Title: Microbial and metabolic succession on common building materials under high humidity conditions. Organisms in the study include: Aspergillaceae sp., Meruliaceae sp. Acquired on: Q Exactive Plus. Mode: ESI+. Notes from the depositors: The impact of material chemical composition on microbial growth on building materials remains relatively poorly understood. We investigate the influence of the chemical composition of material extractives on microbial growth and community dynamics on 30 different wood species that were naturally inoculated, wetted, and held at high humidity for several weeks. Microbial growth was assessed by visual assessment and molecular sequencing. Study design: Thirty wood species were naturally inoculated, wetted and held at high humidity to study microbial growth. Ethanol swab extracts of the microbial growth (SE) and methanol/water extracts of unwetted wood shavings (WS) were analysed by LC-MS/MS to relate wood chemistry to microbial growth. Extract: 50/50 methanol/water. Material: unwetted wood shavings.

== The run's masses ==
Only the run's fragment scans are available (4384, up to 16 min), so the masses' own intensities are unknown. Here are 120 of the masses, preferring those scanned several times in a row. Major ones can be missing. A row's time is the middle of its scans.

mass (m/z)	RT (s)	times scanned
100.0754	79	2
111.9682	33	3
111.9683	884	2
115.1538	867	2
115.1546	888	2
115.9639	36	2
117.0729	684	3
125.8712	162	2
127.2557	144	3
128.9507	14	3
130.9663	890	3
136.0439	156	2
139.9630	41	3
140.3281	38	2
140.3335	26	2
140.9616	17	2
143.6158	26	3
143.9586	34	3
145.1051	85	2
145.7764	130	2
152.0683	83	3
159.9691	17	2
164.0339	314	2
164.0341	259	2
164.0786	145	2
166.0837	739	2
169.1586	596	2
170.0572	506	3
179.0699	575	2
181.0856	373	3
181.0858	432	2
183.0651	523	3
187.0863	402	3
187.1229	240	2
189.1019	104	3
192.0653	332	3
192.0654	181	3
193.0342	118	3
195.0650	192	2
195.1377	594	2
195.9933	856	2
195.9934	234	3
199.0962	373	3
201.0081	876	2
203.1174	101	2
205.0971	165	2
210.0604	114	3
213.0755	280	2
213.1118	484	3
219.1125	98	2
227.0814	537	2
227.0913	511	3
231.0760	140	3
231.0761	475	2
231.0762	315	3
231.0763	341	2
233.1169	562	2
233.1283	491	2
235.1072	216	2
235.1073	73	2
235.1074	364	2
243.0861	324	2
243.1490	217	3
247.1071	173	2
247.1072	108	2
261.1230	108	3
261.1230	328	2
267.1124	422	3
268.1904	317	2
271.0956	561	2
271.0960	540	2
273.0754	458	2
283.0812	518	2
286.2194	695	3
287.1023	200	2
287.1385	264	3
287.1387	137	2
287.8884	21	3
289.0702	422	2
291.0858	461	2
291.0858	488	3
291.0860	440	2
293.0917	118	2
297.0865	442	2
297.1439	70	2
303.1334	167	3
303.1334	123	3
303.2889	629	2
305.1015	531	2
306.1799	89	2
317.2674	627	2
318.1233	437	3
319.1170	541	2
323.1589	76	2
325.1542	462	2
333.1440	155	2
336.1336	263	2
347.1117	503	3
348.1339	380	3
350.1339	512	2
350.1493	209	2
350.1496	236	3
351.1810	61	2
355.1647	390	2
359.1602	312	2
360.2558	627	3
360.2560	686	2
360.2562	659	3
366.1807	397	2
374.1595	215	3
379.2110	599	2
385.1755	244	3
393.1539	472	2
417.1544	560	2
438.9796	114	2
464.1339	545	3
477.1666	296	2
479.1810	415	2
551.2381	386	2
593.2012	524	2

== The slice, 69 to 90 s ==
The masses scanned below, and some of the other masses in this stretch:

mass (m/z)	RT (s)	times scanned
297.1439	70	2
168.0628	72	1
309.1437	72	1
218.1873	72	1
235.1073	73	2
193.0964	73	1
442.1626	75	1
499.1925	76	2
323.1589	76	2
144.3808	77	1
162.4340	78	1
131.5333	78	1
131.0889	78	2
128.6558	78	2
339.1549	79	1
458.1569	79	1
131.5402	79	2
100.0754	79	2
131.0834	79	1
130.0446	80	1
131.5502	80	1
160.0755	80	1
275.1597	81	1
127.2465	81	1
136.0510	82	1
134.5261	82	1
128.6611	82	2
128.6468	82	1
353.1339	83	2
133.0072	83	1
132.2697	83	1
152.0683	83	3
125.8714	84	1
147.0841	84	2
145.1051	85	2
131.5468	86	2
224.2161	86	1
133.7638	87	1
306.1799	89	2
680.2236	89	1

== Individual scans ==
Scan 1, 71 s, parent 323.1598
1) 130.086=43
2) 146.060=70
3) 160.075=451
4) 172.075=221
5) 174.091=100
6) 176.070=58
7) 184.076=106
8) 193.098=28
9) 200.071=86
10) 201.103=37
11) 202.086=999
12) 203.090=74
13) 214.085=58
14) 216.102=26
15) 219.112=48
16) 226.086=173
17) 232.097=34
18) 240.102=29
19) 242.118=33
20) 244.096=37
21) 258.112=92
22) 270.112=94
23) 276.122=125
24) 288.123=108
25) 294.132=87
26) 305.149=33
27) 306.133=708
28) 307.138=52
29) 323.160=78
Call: Ion C16H23N2O5+, likely [M+H]+ of C16H22N2O5; structure open.
Peaks:
- 130.086 C6H12NO2+
- 146.060 C9H8NO+
- 160.075 C10H10NO+
- 172.075 C11H10NO+
- 174.091 C11H12NO+
- 176.070 C10H10NO2+
- 202.086 C12H12NO2+
- 214.085 C13H12NO2+
- 219.112 C12H15N2O2+
- 226.086 C14H12NO2+
- 258.112 C15H16NO3+
- 270.112 C16H16NO3+ (loss of 2 H2O + NH3)
- 276.122 C15H18NO4+ (loss of CH5NO)
- 288.123 C16H18NO4+ (loss of H2O + NH3)
- 294.132 C15H20NO5+ (loss of CH3N)
- 306.133 C16H20NO5+ (loss of NH3)
- 323.160 C16H23N2O5+ precursor

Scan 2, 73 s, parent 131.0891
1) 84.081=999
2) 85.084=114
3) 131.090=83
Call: Ion C6H12NO2+, likely [M+H]+ of C6H11NO2; structure open. Class: Carboxylic acids and derivatives. The selected precursor is its M+1 isotope peak.

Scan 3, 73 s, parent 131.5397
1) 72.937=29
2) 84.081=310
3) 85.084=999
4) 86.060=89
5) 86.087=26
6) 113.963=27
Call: No annotation.

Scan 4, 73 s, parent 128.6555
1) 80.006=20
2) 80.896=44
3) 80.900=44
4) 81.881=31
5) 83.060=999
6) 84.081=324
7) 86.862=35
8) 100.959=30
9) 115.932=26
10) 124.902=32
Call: Unknown.

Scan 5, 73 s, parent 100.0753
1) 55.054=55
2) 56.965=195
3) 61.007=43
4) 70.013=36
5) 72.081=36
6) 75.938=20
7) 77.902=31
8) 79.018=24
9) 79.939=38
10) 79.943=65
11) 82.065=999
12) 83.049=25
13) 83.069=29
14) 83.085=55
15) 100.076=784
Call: Composition C5H10NO+; not identified further. Possibly formed in the source.
Peaks:
- 55.054 C4H7+ (loss of CH3NO)
- 82.065 C5H8N+ (loss of H2O)
- 100.076 C5H10NO+ precursor

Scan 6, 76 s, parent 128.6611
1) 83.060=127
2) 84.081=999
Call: Unknown.

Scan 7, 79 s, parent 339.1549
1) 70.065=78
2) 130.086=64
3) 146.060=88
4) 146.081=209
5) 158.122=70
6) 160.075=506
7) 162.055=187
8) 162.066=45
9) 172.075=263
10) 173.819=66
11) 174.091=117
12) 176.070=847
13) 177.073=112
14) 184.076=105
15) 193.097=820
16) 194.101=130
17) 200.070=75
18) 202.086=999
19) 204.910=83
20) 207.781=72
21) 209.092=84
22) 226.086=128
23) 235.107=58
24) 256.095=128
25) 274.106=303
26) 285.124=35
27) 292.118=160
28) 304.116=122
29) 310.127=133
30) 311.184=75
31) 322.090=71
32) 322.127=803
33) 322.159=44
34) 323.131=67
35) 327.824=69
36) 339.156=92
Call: Ion formula probably C16H23N2O6+.
Peaks:
- 70.065 C4H8N+
- 130.086 C6H12NO2+
- 146.060 C9H8NO+
- 146.081 C6H12NO3+
- 160.075 C10H10NO+
- 162.055 C9H8NO2+
- 172.075 C11H10NO+
- 174.091 C11H12NO+
- 176.070 C10H10NO2+
- 184.076 C12H10NO+
- 193.097 C10H13N2O2+
- 202.086 C12H12NO2+
- 209.092 C10H13N2O3+
- 226.086 C14H12NO2+
- 235.107 C12H15N2O3+
- 256.095 C15H14NO3+
- 274.106 C15H16NO4+
- 292.118 C15H18NO5+ (loss of CH5NO)
- 310.127 C15H20NO6+ (loss of CH3N)
- 322.127 C16H20NO6+ (loss of NH3)
- 339.156 C16H23N2O6+ precursor

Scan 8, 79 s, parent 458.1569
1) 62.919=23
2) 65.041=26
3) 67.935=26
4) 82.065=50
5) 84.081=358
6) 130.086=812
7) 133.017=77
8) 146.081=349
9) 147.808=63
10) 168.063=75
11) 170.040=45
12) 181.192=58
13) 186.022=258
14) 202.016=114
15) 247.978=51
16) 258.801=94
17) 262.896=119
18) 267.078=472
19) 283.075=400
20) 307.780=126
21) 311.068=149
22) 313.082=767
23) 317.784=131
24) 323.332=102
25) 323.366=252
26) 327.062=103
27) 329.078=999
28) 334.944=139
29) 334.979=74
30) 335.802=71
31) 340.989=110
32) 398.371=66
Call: Small ions: 146.081 C6H12NO3+, 130.086 C6H12NO2+, 84.081 C5H10N+, 82.065 C5H8N+. Commonly read as 84.081 (lysine or pipecolate immonium), though other structures fit.

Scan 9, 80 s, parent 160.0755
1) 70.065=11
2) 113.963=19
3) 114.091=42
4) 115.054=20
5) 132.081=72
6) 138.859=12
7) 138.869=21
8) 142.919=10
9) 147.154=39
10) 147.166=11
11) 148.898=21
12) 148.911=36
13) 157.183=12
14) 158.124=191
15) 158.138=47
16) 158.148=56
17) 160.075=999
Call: Ion formula probably C10H10NO+. Possibly formed in the source.

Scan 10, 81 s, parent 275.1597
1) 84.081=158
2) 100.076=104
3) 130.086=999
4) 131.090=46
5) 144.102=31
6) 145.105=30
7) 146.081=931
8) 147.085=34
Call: Composition C12H23N2O5+; not identified further. Class: Carboxylic acids and derivatives.
Peaks:
- 84.081 C5H10N+
- 100.076 C5H10NO+
- 130.086 C6H12NO2+
- 146.081 C6H12NO3+

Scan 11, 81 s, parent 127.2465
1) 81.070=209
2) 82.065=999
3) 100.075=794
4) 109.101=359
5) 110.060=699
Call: Not annotated.

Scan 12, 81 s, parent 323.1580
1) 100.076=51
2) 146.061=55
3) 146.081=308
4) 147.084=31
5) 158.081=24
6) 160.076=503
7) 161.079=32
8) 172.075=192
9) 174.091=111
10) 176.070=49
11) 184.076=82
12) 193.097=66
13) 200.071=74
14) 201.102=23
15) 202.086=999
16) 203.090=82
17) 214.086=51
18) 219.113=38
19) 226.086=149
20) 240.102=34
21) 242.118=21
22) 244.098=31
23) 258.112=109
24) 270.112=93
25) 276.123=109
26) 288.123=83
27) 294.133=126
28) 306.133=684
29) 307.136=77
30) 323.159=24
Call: Ion C16H23N2O5+, likely [M+H]+ of C16H22N2O5; structure open.
Peaks:
- 100.076 C5H10NO+
- 146.061 C9H8NO+
- 146.081 C6H12NO3+
- 160.076 C10H10NO+
- 172.075 C11H10NO+
- 174.091 C11H12NO+
- 176.070 C10H10NO2+
- 193.097 C10H13N2O2+
- 202.086 C12H12NO2+
- 214.086 C13H12NO2+
- 226.086 C14H12NO2+
- 258.112 C15H16NO3+
- 270.112 C16H16NO3+ (loss of 2 H2O + NH3)
- 276.123 C15H18NO4+ (loss of CH5NO)
- 288.123 C16H18NO4+ (loss of H2O + NH3)
- 294.133 C15H20NO5+ (loss of CH3N)
- 306.133 C16H20NO5+ (loss of NH3)
- 323.159 C16H23N2O5+ precursor

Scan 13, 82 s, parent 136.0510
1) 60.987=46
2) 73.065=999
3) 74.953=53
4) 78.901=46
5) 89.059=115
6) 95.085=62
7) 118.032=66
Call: Small ions: 73.065 C4H9O+.

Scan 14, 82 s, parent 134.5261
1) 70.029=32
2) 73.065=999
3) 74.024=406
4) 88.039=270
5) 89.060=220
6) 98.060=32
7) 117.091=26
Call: No annotation.

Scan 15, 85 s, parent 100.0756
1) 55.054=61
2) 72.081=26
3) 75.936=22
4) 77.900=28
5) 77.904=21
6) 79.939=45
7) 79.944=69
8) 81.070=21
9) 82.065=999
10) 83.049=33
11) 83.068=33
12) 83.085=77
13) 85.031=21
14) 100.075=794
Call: Composition C5H10NO+; not identified further. Possibly formed in the source.
Peaks:
- 55.054 C4H7+ (loss of CH3NO)
- 82.065 C5H8N+ (loss of H2O)
- 100.075 C5H10NO+ precursor

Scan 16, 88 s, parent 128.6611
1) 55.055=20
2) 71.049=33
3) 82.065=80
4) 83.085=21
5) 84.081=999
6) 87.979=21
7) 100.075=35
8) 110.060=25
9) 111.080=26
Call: No annotation.

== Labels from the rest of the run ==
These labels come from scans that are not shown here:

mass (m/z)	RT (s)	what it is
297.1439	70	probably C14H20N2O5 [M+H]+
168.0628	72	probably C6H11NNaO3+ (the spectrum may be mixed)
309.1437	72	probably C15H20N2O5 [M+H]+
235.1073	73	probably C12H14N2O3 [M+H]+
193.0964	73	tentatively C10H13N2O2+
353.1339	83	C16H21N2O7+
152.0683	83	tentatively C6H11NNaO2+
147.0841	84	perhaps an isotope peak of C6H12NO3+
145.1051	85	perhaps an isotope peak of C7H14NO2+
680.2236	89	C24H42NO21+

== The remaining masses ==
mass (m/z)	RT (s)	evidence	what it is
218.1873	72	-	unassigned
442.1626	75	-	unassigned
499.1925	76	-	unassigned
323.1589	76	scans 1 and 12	probably C16H22N2O5 [M+H]+
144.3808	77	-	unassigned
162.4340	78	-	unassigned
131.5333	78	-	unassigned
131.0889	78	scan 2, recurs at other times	perhaps an isotope peak of C6H12NO2+ (perhaps background, or a peak's tail)
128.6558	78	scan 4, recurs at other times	unassigned (perhaps background, or a peak's tail)
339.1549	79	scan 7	tentatively C16H23N2O6+
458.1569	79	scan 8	unassigned
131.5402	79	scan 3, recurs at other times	unassigned (perhaps background, or a peak's tail)
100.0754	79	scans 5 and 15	probably C5H10NO+
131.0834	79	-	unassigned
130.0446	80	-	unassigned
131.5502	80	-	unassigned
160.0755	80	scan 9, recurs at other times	tentatively C10H10NO+ (perhaps background, or a peak's tail)
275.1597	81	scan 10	C12H23N2O5+
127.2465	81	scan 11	unassigned
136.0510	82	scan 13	unassigned
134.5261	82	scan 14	unassigned
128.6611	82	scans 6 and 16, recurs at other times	unassigned (perhaps background, or a peak's tail)
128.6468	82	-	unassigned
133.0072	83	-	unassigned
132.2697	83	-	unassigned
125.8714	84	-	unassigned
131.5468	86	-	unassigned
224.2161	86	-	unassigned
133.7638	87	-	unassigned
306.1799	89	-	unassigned